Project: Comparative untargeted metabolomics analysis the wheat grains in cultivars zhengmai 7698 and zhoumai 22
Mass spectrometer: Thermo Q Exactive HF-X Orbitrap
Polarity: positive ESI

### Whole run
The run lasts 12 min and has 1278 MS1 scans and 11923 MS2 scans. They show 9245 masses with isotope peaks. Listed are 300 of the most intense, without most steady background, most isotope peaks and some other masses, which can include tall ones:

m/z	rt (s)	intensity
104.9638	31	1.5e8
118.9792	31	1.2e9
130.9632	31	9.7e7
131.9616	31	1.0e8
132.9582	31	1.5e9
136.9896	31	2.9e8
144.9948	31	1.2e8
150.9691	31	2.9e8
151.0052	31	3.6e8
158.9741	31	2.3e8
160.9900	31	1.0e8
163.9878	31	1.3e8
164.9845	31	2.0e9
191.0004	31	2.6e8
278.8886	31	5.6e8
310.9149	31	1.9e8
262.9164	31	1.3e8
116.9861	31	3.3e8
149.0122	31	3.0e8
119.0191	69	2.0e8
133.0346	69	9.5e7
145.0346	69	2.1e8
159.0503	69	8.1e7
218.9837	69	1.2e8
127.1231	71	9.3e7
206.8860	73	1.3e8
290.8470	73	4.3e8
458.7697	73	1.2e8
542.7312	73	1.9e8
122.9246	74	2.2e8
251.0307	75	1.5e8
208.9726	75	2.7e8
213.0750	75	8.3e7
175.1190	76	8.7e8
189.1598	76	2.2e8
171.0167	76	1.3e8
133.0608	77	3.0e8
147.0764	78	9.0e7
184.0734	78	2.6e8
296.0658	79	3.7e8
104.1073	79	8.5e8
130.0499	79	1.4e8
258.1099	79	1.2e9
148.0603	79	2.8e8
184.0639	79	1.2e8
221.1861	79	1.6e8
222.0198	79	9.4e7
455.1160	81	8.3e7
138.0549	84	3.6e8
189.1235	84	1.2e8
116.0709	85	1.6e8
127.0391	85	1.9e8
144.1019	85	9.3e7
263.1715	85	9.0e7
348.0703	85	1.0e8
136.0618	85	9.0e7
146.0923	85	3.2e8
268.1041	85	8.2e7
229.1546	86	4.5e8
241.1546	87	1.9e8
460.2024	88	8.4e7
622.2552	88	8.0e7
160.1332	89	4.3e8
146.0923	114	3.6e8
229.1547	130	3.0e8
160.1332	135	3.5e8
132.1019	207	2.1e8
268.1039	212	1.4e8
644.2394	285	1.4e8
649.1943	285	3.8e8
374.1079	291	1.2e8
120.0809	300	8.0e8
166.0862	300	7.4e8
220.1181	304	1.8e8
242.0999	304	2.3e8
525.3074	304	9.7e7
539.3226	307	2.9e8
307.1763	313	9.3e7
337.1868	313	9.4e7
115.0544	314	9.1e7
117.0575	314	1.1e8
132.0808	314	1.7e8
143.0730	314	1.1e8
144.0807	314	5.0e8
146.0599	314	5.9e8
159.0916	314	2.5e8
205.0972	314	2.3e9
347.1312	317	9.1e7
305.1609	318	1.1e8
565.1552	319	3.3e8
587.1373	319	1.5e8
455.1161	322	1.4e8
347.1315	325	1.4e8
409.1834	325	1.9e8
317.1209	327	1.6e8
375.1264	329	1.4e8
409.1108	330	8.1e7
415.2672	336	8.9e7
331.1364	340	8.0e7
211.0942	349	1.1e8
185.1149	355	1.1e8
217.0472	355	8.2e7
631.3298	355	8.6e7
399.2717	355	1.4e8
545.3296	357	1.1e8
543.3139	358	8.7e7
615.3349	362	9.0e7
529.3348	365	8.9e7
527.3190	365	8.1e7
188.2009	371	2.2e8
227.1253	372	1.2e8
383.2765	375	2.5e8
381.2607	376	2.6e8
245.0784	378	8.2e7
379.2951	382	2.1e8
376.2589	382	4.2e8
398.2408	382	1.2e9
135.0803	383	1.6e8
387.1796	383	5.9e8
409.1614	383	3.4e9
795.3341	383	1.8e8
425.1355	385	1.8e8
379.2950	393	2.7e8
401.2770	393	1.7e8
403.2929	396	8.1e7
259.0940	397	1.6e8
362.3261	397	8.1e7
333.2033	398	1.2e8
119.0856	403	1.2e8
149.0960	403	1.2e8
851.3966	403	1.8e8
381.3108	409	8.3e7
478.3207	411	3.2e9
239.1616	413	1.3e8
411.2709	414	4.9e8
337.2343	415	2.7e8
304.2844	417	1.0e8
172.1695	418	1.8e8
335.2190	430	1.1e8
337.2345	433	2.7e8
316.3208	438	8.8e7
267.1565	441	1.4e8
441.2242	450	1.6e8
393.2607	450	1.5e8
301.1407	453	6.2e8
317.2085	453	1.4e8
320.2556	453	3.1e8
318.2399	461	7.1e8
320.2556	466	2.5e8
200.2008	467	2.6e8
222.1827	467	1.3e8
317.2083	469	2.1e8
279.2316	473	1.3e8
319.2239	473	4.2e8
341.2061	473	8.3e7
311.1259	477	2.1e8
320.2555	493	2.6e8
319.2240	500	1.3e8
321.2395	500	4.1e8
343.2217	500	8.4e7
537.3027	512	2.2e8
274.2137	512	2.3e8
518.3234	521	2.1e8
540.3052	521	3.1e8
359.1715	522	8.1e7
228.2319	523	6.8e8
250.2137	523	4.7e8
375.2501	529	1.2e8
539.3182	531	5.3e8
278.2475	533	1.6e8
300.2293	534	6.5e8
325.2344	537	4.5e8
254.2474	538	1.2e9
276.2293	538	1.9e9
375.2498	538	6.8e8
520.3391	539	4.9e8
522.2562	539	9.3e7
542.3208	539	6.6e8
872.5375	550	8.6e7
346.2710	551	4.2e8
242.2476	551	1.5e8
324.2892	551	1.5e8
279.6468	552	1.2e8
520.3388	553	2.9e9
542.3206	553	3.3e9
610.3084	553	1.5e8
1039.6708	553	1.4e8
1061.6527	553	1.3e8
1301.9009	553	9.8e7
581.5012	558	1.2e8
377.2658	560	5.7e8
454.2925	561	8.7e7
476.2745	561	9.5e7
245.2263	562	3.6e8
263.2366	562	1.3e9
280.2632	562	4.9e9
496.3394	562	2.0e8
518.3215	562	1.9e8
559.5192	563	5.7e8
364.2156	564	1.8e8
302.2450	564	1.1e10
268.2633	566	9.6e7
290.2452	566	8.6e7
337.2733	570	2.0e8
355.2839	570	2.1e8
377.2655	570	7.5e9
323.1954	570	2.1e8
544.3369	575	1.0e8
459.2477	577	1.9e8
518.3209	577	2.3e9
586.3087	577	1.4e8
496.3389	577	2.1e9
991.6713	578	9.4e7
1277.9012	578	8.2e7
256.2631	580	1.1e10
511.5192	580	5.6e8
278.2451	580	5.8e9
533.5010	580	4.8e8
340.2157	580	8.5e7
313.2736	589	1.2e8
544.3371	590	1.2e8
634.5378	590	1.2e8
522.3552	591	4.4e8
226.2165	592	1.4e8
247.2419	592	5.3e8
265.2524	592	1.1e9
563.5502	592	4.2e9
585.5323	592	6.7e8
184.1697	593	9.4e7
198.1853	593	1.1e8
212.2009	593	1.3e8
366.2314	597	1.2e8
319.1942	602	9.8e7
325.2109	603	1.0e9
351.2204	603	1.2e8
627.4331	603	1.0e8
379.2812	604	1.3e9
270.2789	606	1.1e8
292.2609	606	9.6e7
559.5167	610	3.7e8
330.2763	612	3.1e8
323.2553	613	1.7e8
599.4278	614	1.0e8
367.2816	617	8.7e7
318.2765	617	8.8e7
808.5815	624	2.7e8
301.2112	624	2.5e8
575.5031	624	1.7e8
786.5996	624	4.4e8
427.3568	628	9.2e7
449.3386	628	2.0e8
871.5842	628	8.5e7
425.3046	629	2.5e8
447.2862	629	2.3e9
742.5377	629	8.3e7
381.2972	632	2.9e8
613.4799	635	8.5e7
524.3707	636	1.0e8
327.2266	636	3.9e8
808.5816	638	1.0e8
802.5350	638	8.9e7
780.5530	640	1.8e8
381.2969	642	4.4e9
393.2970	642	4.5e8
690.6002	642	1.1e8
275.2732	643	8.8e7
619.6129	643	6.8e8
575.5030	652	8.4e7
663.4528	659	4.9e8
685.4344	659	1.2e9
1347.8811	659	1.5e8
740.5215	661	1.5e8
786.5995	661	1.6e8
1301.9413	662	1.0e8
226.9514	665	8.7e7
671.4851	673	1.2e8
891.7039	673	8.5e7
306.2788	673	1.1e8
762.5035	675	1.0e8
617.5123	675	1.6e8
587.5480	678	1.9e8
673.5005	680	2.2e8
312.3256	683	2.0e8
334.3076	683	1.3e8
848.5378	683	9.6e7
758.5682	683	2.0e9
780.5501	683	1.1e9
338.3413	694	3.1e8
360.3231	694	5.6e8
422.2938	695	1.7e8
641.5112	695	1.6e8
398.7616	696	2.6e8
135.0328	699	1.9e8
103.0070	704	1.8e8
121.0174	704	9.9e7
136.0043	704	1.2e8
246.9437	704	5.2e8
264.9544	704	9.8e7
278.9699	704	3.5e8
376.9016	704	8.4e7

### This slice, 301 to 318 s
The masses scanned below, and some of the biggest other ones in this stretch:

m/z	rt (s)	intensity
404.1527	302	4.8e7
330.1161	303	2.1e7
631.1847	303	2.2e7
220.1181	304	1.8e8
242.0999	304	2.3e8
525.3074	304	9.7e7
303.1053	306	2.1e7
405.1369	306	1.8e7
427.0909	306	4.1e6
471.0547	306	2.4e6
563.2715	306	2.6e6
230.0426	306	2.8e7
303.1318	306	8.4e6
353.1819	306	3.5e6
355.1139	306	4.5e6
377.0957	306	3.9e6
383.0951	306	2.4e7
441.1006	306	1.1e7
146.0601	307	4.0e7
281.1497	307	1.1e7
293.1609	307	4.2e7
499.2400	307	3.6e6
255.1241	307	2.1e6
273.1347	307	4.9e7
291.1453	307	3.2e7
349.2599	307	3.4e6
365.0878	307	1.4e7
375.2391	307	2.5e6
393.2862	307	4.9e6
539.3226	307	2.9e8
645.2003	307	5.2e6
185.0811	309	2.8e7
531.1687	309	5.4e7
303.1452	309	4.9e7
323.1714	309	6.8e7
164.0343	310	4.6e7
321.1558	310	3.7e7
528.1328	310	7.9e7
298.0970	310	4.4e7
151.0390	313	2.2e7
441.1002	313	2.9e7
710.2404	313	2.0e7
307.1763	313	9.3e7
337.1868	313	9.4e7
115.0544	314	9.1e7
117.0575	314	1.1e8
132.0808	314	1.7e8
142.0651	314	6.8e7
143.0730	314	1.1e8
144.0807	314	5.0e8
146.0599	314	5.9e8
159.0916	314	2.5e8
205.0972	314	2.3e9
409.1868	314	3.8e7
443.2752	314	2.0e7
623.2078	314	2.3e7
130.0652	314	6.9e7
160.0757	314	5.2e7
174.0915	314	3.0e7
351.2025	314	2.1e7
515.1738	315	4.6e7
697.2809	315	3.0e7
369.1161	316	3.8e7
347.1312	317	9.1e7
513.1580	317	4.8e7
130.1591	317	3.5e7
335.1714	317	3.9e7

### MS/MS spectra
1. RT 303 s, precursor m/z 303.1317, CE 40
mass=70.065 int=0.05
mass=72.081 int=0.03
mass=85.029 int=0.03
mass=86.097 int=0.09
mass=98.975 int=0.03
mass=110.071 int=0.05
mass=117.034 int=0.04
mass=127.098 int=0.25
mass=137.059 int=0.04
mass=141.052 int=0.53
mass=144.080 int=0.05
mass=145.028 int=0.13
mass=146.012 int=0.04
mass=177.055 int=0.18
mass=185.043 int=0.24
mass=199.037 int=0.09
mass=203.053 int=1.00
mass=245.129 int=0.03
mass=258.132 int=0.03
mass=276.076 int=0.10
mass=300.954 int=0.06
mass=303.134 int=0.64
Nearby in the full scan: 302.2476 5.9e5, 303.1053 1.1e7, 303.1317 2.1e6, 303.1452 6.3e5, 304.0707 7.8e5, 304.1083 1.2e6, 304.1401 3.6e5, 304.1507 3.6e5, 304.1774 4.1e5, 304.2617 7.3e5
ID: Ion formula C14H20N2NaO4+; adduct and structure open. Another ion of the same compound would help confirm this. The spectrum may be mixed.

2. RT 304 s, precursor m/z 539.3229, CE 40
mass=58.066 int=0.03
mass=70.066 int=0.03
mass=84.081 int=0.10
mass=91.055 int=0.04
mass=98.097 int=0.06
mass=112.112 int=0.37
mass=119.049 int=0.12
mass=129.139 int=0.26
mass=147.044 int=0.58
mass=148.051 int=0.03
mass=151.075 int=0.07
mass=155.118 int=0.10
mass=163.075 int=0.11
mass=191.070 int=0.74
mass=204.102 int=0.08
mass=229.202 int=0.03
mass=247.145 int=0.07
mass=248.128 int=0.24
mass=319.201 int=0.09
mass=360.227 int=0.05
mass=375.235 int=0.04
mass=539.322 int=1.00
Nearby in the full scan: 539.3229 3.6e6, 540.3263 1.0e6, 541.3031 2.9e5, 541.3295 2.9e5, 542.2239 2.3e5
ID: Ion C30H43N4O5+, likely [M+H]+ of C30H42N4O5; structure open.
Fragment ions: m/z 70.066 C4H8N+ | m/z 84.081 C5H10N+ | m/z 91.055 C7H7+ | m/z 98.097 C6H12N+ | m/z 112.112 C7H14N+ | m/z 119.049 C8H7O+ | m/z 129.139 C7H17N2+ | m/z 147.044 C9H7O2+ | m/z 148.051 C7H6N3O+ | m/z 151.075 C9H11O2+ | m/z 155.118 C8H15N2O+ | m/z 163.075 C10H11O2+ | m/z 191.070 C11H11O3+ | m/z 204.102 C12H14NO2+ | m/z 229.202 C11H25N4O+ | m/z 247.145 C14H19N2O2+ | m/z 319.201 C18H27N2O3+ | m/z 539.322 precursor
Structure candidates for C30H42N4O5 [M+H]+, most likely first: COc1ccc(C=CC(=O)N2CCCCNCCCNC(c3ccc(O)cc3)CC(=O)NCCC2)cc1OC (in silico): 0.13 | none of these: 0.87

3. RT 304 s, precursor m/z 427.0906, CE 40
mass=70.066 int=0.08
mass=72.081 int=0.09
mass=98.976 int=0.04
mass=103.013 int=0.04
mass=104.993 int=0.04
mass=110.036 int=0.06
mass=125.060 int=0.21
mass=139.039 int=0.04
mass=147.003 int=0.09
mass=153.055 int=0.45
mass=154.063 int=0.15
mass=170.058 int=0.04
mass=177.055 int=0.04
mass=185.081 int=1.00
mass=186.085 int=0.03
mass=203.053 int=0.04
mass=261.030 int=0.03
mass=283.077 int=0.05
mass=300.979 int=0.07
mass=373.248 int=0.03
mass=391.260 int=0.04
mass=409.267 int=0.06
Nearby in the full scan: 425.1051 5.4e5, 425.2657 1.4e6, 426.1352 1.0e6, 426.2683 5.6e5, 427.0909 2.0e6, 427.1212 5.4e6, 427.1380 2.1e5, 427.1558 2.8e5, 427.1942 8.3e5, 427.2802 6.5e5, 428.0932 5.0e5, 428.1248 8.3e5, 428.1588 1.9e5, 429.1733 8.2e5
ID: Tentative composition C15H23O12S+. The spectrum may be mixed.
Fragment ions: m/z 98.976 H3O4S+ | m/z 125.060 C7H9O2+ | m/z 139.039 C7H7O3+ | m/z 153.055 C8H9O3+ | m/z 154.063 C8H10O3+• | m/z 177.055 C10H9O3+ | m/z 185.081 C9H13O4+ | m/z 203.053 C12H11OS+
Structure candidates for C15H22O12S [M+H]+, most likely first: COc1cc(OC2OC(COS(=O)(=O)O)C(O)C(O)C2O)cc(OC)c1OC: 0.09 | COc1cc(OC2OC(CO)C(OS(=O)(=O)O)C(O)C2O)cc(OC)c1OC (in silico): 0.03 | none of these: 0.88

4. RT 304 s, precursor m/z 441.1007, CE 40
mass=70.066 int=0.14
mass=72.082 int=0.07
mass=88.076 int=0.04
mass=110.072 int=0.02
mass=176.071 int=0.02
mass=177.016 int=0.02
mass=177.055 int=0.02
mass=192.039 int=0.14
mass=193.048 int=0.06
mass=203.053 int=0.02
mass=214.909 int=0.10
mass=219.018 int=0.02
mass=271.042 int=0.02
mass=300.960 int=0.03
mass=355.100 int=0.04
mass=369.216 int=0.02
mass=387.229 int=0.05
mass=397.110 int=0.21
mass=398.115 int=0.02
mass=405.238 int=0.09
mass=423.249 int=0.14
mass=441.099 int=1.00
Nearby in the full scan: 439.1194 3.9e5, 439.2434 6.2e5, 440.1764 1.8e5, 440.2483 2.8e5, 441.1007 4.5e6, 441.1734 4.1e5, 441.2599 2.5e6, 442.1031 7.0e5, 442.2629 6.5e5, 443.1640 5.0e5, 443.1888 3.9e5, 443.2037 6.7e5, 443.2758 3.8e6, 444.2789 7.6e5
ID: Neutral losses: C3H2O3 to 355.100. By mass alone: 88.076 C4H10NO+, 72.082 C4H10N+, 70.066 C4H8N+. Often a marker: 70.066 (proline immonium); isomers are possible.

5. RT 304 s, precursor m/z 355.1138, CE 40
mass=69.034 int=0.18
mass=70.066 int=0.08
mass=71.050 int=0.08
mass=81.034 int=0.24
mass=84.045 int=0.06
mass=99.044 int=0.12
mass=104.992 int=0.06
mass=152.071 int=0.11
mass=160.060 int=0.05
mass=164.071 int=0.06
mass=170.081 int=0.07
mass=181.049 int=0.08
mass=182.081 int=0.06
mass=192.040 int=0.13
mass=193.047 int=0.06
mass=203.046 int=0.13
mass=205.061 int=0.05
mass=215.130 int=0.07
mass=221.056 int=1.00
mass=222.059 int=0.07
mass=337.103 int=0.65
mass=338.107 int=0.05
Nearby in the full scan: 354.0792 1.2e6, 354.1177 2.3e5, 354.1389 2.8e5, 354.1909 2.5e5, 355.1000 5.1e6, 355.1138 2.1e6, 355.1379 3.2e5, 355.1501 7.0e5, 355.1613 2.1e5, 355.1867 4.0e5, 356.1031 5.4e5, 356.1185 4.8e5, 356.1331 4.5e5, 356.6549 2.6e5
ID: Ion C15H19N2O8+, likely [M+H]+ of C15H18N2O8; structure open.
Fragment ions: m/z 69.034 C4H5O+ | m/z 70.066 C4H8N+ | m/z 71.050 C4H7O+ | m/z 81.034 C5H5O+ | m/z 84.045 C4H6NO+ | m/z 99.044 C5H7O2+ | m/z 152.071 C8H10NO2+ | m/z 164.071 C9H10NO2+ | m/z 170.081 C8H12NO3+ | m/z 181.049 C9H9O4+ | m/z 182.081 C9H12NO3+ | m/z 203.046 C10H7N2O3+ | m/z 205.061 C10H9N2O3+ | m/z 221.056 C10H9N2O4+ | m/z 337.103 C15H17N2O7+

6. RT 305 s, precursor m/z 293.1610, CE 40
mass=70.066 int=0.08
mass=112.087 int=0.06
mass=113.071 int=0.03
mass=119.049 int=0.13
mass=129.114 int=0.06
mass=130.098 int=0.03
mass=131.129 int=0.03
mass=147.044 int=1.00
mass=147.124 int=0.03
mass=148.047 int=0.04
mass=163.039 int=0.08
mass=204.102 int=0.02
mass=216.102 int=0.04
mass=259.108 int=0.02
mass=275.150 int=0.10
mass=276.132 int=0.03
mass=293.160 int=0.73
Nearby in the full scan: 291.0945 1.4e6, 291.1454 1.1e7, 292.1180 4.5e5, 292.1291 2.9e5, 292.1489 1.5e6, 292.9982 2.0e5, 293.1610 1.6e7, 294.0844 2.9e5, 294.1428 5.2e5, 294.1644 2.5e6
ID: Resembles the [M+H]+ spectrum of Coumaroyl agmatine (NC(N)=NCCCCNC(=O)C=Cc1ccc(O)cc1, m/z 277.1659); the precursor differs by +O. So [M+H]+ of C14H20N4O3. The link is tentative.
Fragment ions: m/z 119.049 C8H7O+ | m/z 130.098 C5H12N3O+ | m/z 131.129 C5H15N4+ | m/z 147.044 C9H7O2+ | m/z 147.124 C5H15N4O+ | m/z 163.039 C9H7O3+ | m/z 293.160 precursor

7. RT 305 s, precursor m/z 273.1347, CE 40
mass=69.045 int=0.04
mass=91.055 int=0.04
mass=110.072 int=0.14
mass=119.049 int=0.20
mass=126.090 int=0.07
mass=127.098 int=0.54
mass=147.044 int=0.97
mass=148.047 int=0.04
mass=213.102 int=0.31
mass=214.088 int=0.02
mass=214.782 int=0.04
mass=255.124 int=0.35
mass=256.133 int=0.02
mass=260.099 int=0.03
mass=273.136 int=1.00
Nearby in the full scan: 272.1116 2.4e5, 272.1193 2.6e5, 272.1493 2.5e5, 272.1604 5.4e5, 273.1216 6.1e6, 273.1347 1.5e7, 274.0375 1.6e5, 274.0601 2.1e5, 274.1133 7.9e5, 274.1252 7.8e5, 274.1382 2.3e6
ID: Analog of Coumaroyl agmatine (NC(N)=NCCCCNC(=O)C=Cc1ccc(O)cc1); mass difference -4.0313, -H4. Formula C14H16N4O2, [M+H]+. The link is tentative.
Fragment ions: m/z 91.055 C7H7+ | m/z 110.072 C5H8N3+ | m/z 119.049 C8H7O+ | m/z 127.098 C5H11N4+ | m/z 147.044 C9H7O2+ | m/z 213.102 C13H13N2O+ | m/z 273.136 precursor

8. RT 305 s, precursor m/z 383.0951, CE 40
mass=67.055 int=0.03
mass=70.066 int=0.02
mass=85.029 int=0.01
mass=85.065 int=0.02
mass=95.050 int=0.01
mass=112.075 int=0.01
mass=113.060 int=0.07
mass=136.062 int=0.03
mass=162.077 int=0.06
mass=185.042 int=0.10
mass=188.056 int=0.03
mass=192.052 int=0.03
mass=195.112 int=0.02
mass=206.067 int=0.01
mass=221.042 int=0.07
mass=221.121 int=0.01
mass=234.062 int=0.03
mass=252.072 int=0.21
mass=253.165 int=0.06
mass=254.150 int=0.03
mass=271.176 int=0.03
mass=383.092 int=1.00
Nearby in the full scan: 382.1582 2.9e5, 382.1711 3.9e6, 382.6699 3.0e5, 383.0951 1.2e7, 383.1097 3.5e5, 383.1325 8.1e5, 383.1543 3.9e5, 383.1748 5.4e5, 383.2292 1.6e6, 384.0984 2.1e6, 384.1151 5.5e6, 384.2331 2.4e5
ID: Neutral losses: C6H10O5 to 221.042. By mass alone: 95.050 C6H7O+, 85.065 C5H9O+, 85.029 C4H5O2+, 70.066 C4H8N+, 67.055 C5H7+.

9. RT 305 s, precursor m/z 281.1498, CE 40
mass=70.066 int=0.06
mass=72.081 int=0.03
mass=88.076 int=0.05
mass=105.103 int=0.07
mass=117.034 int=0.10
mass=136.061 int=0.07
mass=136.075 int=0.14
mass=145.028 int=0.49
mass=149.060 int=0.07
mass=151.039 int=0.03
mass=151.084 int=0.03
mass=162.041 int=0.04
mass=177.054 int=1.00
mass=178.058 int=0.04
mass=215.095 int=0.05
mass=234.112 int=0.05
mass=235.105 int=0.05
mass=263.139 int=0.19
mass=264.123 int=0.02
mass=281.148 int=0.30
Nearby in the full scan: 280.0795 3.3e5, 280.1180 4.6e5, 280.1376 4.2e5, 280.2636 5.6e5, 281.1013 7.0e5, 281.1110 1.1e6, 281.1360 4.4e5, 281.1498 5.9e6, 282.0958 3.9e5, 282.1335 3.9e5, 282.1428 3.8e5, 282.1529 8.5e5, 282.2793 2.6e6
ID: Ion formula C14H21N2O4+; adduct and structure open. Likely class: Cinnamic acids and derivatives.
Fragment ions: m/z 70.066 C4H8N+ | m/z 88.076 C4H10NO+ | m/z 105.103 C4H13N2O+ | m/z 117.034 C8H5O+ | m/z 136.061 C4H10NO4+ | m/z 136.075 C8H10NO+ | m/z 145.028 C9H5O2+ | m/z 149.060 C9H9O2+ | m/z 177.054 C10H9O3+ | m/z 263.139 C14H19N2O3+ | m/z 281.148 precursor

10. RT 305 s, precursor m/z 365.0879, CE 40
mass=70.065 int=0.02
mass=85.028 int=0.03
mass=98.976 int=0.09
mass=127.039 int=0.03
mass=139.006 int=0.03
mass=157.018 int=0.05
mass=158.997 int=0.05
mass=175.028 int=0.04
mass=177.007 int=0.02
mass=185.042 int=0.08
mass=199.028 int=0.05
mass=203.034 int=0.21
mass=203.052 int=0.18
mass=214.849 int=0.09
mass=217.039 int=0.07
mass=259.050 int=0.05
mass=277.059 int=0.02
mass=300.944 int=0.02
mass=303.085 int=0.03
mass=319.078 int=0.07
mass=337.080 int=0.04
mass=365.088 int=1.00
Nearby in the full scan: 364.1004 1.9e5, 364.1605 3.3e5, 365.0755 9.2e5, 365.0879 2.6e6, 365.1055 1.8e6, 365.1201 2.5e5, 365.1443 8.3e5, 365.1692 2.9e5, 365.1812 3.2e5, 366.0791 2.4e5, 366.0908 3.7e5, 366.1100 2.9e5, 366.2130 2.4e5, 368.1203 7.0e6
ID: By mass alone: 127.039 C6H7O3+, 85.028 C4H5O2+, 70.065 C4H8N+. The spectrum may be mixed.

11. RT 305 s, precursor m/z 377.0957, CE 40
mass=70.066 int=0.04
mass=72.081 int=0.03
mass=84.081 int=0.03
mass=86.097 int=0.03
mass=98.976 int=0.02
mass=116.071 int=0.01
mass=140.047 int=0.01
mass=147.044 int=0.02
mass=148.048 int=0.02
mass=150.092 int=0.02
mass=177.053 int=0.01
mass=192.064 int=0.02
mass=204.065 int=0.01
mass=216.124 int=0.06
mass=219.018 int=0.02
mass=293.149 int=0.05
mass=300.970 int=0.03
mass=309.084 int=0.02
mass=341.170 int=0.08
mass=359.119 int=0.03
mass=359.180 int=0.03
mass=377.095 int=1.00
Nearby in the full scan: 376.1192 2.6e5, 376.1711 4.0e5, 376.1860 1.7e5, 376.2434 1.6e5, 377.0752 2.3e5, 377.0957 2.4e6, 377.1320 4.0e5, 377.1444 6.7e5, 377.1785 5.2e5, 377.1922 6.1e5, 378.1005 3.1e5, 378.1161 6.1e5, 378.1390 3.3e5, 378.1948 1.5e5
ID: Appears at about the same time as scan 5, and the two masses fit one molecule, C15H18N2O8, as [M+H]+ there and [M+Na]+ here. That would make the ion C15H18N2NaO8+.

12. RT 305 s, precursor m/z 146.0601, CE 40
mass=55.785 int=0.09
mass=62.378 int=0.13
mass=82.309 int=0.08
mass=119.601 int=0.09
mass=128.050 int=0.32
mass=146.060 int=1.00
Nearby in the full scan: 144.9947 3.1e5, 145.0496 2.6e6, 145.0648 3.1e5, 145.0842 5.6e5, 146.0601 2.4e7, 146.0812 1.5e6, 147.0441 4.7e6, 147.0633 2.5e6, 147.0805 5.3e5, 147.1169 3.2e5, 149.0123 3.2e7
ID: Ion formula C9H8NO+; adduct and structure open. This scan alone may not settle the call.

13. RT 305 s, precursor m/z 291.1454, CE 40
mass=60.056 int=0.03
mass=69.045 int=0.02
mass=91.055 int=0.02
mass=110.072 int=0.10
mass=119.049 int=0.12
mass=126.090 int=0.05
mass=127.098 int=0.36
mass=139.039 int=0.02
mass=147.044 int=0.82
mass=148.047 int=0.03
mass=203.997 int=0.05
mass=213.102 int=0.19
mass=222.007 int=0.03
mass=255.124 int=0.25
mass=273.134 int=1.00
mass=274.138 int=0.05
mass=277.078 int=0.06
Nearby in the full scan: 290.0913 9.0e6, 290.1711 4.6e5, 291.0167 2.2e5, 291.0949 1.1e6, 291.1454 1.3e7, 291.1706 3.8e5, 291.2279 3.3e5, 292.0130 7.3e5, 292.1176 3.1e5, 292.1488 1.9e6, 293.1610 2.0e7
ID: Tentative composition C14H19N4O3+.
Fragment ions: m/z 110.072 C5H8N3+ | m/z 119.049 C8H7O+ | m/z 127.098 C5H11N4+ | m/z 147.044 C9H7O2+ | m/z 213.102 C13H13N2O+ | m/z 255.124 C14H15N4O+ | m/z 273.134 C14H17N4O2+

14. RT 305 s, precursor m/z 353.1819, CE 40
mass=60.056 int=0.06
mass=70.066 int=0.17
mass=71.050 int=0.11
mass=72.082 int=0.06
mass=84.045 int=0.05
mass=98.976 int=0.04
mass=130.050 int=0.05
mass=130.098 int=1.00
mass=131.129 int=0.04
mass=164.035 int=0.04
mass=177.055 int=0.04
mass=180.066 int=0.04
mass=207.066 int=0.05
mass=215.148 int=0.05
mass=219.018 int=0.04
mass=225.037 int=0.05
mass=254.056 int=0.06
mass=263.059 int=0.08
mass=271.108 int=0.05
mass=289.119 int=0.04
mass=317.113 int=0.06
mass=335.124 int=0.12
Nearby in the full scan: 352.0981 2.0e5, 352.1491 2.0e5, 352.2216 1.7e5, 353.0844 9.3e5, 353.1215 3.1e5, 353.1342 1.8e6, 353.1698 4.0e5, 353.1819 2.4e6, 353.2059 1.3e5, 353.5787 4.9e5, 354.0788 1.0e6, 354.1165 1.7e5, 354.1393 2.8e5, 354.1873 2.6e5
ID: Formula candidates: C16H25N4O5+ 0.29. By mass alone: 130.098 C5H12N3O+, 130.050 C5H8NO3+, 72.082 C4H10N+, 71.050 C4H7O+, 70.066 C4H8N+. Often a marker: 70.066 (proline immonium); isomers are possible. The spectrum may be mixed.

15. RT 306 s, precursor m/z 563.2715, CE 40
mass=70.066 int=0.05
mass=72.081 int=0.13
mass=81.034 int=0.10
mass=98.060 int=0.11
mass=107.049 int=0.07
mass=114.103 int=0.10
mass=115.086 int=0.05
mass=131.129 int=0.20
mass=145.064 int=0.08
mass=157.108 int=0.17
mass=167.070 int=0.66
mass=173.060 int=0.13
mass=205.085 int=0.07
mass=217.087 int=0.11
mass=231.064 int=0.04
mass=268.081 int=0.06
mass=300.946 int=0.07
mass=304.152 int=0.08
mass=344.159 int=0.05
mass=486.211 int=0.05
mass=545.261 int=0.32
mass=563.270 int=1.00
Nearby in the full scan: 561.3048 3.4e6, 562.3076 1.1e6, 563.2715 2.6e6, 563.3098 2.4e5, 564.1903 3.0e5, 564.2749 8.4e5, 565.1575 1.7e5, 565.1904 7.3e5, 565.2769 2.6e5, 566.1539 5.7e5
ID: Formula candidates: C27H39N4O9+ 0.34. Neutral losses: H2O to 545.261. By mass alone: 157.108 C6H13N4O+, 131.129 C5H15N4+, 114.103 C5H12N3+, 98.060 C5H8NO+, 81.034 C5H5O+, 72.081 C4H10N+, 70.066 C4H8N+.

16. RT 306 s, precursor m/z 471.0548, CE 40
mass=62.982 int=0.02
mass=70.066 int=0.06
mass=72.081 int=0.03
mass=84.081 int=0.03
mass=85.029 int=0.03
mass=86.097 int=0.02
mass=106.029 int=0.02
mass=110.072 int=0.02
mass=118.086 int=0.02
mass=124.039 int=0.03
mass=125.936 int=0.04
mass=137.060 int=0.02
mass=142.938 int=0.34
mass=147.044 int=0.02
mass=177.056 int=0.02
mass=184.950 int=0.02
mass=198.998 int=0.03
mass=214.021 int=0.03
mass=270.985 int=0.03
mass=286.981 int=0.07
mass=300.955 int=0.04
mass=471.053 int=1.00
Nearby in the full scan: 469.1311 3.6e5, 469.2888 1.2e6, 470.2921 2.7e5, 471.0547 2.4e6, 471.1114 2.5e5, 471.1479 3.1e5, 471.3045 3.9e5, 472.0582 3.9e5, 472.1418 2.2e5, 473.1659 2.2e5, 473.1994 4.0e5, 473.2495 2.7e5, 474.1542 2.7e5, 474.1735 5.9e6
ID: By mass alone: 118.086 C5H12NO2+, 110.072 C5H8N3+, 86.097 C5H12N+, 85.029 C4H5O2+, 84.081 C5H10N+, 72.081 C4H10N+, 70.066 C4H8N+. Often a marker: 70.066 (proline immonium); isomers are possible.

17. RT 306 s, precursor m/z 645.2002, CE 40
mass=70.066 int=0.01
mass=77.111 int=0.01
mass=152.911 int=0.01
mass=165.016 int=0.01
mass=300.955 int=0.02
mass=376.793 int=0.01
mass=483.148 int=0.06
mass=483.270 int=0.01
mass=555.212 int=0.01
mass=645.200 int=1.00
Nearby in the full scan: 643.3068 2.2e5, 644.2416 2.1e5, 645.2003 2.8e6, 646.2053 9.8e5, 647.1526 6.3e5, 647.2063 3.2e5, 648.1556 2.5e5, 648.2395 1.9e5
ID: Neutral losses: C6H10O5 to 483.148. By mass alone: 70.066 C4H8N+. Often a marker: 70.066 (proline immonium); isomers are possible.

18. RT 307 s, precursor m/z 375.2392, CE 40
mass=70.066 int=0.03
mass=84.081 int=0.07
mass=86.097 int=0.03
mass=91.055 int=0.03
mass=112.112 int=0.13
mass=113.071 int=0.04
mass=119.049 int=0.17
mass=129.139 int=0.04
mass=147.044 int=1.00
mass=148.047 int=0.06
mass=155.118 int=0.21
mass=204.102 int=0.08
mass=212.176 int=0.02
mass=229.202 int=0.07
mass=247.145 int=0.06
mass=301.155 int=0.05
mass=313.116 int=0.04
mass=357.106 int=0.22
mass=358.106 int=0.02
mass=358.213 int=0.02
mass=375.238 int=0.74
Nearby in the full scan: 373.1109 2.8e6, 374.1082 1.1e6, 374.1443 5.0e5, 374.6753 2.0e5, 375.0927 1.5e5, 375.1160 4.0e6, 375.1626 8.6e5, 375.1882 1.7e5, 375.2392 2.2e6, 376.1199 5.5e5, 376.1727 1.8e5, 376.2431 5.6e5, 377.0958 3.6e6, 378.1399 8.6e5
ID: Formula candidates: C20H31N4O3+ 0.90. Top candidate: [M+H]+ of C20H30N4O3. If C20H31N4O3+: fragment formulas: 301.155 C17H21N2O3+, 247.145 C14H19N2O2+, 229.202 C11H25N4O+, 204.102 C12H14NO2+, 155.118 C8H15N2O+, 147.044 C9H7O2+, 129.139 C7H17N2+, 119.049 C8H7O+, 113.071 C5H9N2O+, 112.112 C7H14N+, 84.081 C5H10N+. The spectrum may be mixed.

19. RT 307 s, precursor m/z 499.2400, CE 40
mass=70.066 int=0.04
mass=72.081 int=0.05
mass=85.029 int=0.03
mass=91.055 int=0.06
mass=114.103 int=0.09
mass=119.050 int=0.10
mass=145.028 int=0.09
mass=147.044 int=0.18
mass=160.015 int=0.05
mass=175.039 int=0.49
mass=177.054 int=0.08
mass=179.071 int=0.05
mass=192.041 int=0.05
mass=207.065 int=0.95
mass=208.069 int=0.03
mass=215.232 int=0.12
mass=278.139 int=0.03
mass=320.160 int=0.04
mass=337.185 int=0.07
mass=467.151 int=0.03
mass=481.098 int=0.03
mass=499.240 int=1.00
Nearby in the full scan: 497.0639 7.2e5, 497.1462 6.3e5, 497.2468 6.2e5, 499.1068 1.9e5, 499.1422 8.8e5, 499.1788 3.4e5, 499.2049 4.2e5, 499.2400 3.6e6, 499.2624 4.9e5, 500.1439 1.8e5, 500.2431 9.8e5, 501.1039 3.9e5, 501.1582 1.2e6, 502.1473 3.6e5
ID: Ion C22H35N4O9+, likely [M+H]+ of C22H34N4O9; structure open.
Fragment ions: m/z 70.066 C4H8N+ | m/z 72.081 C4H10N+ | m/z 91.055 C7H7+ | m/z 114.103 C5H12N3+ | m/z 119.050 C8H7O+ | m/z 145.028 C9H5O2+ | m/z 147.044 C9H7O2+ | m/z 175.039 C10H7O3+ | m/z 177.054 C10H9O3+ | m/z 179.071 C10H11O3+ | m/z 192.041 C8H6N3O3+ | m/z 207.065 C11H11O4+ | m/z 320.160 C16H22N3O4+ | m/z 499.240 precursor

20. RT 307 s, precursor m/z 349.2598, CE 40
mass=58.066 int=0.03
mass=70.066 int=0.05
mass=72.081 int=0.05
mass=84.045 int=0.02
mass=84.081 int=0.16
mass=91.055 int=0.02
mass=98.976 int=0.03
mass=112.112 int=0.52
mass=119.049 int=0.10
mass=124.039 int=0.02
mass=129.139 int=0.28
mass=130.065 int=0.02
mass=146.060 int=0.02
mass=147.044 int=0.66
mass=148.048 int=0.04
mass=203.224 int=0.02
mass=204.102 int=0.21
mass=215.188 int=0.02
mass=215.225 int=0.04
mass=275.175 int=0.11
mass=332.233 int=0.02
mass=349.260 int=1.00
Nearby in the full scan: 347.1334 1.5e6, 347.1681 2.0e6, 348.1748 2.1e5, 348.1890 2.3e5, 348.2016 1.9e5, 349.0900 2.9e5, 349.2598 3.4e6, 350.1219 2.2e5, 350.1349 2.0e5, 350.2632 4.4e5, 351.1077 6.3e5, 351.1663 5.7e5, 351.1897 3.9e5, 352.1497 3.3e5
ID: Ion C19H33N4O2+, likely [M+H]+ of C19H32N4O2; structure open.
Fragment ions: m/z 70.066 C4H8N+ | m/z 72.081 C4H10N+ | m/z 84.081 C5H10N+ | m/z 112.112 C7H14N+ | m/z 119.049 C8H7O+ | m/z 129.139 C7H17N2+ | m/z 147.044 C9H7O2+ | m/z 204.102 C12H14NO2+ | m/z 275.175 C16H23N2O2+ | m/z 349.260 precursor
Structure candidates for C19H32N4O2 [M+H]+, most likely first: NCCCNCCCCNCCCNC(=O)C=Cc1ccc(O)cc1 (in silico): 0.19 | NCCCNCCCCNCCCNC(=O)C=Cc1cccc(O)c1: 0.13 | none of these: 0.68

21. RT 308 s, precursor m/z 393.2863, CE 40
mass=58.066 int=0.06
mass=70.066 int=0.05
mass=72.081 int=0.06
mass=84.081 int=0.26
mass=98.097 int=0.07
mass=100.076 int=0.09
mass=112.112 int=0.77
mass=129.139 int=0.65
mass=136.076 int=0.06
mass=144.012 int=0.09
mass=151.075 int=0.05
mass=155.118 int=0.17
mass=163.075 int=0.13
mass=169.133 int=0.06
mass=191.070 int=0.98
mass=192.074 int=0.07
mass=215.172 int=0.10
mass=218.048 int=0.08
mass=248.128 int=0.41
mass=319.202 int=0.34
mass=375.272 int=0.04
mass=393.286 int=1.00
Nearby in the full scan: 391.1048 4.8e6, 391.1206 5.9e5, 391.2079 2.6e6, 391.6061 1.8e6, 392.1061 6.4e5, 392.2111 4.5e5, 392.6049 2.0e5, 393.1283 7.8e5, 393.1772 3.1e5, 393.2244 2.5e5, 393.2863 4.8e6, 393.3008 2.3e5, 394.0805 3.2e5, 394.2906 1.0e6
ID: Ion C21H37N4O3+, likely [M+H]+ of C21H36N4O3; structure open.
Fragment ions: m/z 58.066 C3H8N+ | m/z 70.066 C4H8N+ | m/z 72.081 C4H10N+ | m/z 84.081 C5H10N+ | m/z 98.097 C6H12N+ | m/z 100.076 C5H10NO+ | m/z 112.112 C7H14N+ | m/z 129.139 C7H17N2+ | m/z 136.076 C8H10NO+ | m/z 151.075 C9H11O2+ | m/z 155.118 C8H15N2O+ | m/z 163.075 C10H11O2+ | m/z 169.133 C9H17N2O+ | m/z 191.070 C11H11O3+ | m/z 248.128 C14H18NO3+ | m/z 319.202 C18H27N2O3+ | m/z 393.286 precursor
Structure candidates for C21H36N4O3 [M+H]+, most likely first: COc1ccc(C=CC(=O)NCCCNCCCCNCCCN)cc1OC (in silico): 0.15 | none of these: 0.85

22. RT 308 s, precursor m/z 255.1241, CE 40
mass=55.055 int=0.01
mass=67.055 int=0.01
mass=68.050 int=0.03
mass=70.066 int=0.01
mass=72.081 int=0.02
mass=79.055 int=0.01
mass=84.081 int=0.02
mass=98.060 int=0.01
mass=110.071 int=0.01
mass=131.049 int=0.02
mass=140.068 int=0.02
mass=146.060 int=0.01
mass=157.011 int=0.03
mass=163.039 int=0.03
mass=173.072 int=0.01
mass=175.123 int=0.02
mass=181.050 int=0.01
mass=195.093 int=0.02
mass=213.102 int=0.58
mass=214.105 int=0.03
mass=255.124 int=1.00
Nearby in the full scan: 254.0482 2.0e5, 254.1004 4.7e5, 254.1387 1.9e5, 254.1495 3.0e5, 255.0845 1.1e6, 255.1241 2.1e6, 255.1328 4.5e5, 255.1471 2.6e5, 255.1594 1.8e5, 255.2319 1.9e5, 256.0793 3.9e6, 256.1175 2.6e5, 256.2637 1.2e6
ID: Appears at about the same time as scan 7, and the two masses fit one molecule, C14H16N4O2, as [M+H]+ there and [M+H-H2O]+ here. So this ion is probably C14H15N4O+.
Fragment ions: m/z 68.050 C4H6N+ | m/z 195.093 C13H11N2+ | m/z 213.102 C13H13N2O+ | m/z 255.124 precursor

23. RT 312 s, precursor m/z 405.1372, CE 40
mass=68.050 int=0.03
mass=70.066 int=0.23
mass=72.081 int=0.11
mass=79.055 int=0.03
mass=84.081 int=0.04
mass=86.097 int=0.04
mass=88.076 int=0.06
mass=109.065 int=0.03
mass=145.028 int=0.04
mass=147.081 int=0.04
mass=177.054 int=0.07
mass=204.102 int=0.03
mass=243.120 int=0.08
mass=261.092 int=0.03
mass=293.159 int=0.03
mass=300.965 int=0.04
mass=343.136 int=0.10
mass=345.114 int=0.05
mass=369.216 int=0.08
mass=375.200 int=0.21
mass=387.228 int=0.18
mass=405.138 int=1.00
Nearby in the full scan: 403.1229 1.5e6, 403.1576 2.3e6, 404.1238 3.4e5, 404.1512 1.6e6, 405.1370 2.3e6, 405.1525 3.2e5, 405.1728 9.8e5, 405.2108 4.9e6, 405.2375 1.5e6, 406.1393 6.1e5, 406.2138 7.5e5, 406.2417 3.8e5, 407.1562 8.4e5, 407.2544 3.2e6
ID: By mass alone: 109.065 C7H9O+, 88.076 C4H10NO+, 86.097 C5H12N+, 84.081 C5H10N+, 79.055 C6H7+, 72.081 C4H10N+, 70.066 C4H8N+, 68.050 C4H6N+. Often a marker: 86.097 (leucine or isoleucine immonium), 84.081 (lysine or pipecolate immonium), 70.066 (proline immonium); isomers are possible. The spectrum may be mixed.

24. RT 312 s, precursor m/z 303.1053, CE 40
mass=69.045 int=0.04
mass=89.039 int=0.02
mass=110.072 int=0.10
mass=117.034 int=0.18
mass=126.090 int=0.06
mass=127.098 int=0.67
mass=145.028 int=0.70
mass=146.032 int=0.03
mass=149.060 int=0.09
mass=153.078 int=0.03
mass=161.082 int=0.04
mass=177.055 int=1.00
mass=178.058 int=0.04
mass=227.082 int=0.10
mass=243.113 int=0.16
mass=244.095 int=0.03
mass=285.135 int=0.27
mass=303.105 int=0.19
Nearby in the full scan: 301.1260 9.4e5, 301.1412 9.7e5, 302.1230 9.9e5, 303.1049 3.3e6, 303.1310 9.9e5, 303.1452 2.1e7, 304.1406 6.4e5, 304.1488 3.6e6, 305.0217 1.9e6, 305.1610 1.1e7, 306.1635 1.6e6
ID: Ion C11H20NaO8+, likely [M+Na]+ of C11H20O8; structure open. This scan alone may not settle the call. The spectrum may be mixed.
Fragment ions: m/z 117.034 C8H5O+ | m/z 145.028 C9H5O2+ | m/z 149.060 C9H9O2+ | m/z 161.082 C7H13O4+ | m/z 177.055 C10H9O3+ | m/z 303.105 precursor

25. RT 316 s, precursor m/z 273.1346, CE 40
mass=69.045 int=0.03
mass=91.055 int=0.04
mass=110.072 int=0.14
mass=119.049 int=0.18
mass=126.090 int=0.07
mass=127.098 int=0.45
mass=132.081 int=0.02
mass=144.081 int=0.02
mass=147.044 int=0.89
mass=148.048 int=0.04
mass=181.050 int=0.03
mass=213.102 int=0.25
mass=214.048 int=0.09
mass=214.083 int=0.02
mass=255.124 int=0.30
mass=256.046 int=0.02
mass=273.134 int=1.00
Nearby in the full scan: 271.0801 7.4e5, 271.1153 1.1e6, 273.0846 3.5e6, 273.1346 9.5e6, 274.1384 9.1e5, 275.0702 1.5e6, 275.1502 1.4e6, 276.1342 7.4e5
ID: Elutes with scan 13, and the two masses fit one molecule, C14H18N4O3, as [M+H]+ there and [M+H-H2O]+ here. The ion is then C14H17N4O2+.
Fragment ions: m/z 91.055 C7H7+ | m/z 110.072 C5H8N3+ | m/z 119.049 C8H7O+ | m/z 127.098 C5H11N4+ | m/z 147.044 C9H7O2+ | m/z 213.102 C13H13N2O+ | m/z 255.124 C14H15N4O+ | m/z 273.134 precursor

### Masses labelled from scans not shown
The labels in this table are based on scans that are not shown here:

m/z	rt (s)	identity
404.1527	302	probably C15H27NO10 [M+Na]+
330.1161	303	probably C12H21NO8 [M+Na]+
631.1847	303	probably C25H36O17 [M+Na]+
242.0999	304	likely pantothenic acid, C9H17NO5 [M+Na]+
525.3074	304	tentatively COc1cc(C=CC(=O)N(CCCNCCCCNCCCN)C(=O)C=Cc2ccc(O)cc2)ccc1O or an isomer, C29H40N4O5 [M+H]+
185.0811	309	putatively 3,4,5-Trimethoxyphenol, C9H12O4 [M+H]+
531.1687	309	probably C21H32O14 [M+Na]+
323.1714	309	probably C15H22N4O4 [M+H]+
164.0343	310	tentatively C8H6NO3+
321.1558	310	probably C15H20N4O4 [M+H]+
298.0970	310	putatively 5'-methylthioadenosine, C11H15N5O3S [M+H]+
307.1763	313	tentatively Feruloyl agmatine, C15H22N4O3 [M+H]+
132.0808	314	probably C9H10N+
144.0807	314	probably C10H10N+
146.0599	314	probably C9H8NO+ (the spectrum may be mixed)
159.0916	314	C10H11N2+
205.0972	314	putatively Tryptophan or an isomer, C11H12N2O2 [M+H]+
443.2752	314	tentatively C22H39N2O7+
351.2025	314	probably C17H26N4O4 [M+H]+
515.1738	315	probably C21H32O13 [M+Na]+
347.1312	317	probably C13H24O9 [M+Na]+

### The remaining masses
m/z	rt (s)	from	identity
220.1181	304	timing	probably [M+H]+ of the molecule that gives 242.0999 (likely pantothenic acid)
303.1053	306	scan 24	probably C11H20O8 [M+Na]+ (the spectrum may be mixed)
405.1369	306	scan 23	not assigned
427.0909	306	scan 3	tentatively C15H23O12S+ (the spectrum may be mixed)
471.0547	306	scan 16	not assigned
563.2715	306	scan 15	not assigned
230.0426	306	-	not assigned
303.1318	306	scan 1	probably C14H20N2NaO4+ (the spectrum may be mixed)
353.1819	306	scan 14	not assigned
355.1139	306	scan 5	probably C15H18N2O8 [M+H]+
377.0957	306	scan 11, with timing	probably [M+Na]+ of the molecule that gives 355.1139 (C15H18N2O8)
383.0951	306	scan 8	not assigned
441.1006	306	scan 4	not assigned
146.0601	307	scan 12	probably C9H8NO+
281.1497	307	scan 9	C14H21N2O4+
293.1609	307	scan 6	probably C14H20N4O3 [M+H]+
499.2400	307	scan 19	probably C22H34N4O9 [M+H]+
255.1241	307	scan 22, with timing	probably [M+H-2H2O]+ of the molecule that gives 291.1453 (tentatively C14H18N4O3)
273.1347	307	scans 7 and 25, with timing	probably [M+H-H2O]+ of the molecule that gives 291.1453 (tentatively C14H18N4O3)
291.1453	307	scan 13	tentatively C14H19N4O3+, which with 273.1347 and 255.1241 fits [M+H]+ of C14H18N4O3
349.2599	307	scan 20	probably C19H32N4O2 [M+H]+
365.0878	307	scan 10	not assigned
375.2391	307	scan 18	not assigned
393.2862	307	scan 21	probably C21H36N4O3 [M+H]+
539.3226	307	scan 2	probably C30H42N4O5 [M+H]+
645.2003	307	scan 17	not assigned
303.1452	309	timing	probably [M+H-H2O]+ of the molecule that gives 321.1558 (C15H20N4O4)
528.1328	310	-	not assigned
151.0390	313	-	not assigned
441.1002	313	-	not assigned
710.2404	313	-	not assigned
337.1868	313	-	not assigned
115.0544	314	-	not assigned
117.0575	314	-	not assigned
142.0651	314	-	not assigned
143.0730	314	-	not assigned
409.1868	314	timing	probably [2M+H]+ of the molecule that gives 205.0972 (putatively Tryptophan or an isomer)
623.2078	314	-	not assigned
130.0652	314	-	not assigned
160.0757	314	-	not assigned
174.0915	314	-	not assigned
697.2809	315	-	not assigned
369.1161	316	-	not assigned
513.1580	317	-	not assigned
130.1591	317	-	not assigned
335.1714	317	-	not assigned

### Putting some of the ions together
- At 304 s, 2 masses probably come from one molecule, likely pantothenic acid (C9H17NO5): 242.0999 [M+Na]+ and 220.1181 [M+H]+.
- At 306 s, 2 masses probably come from one molecule, C15H18N2O8: 355.1139 [M+H]+ and 377.0957 [M+Na]+.
- At 307 s, 3 masses probably come from one molecule, C14H18N4O3: 291.1453 [M+H]+, 273.1347 [M+H-H2O]+ and 255.1241 [M+H-2H2O]+.
- At 310 s, 2 masses probably come from one molecule, C15H20N4O4: 321.1558 [M+H]+ and 303.1452 [M+H-H2O]+.
- At 314 s, 2 masses probably come from one molecule, putatively Tryptophan or an isomer (C11H12N2O2): 205.0972 [M+H]+ and 409.1868 [2M+H]+.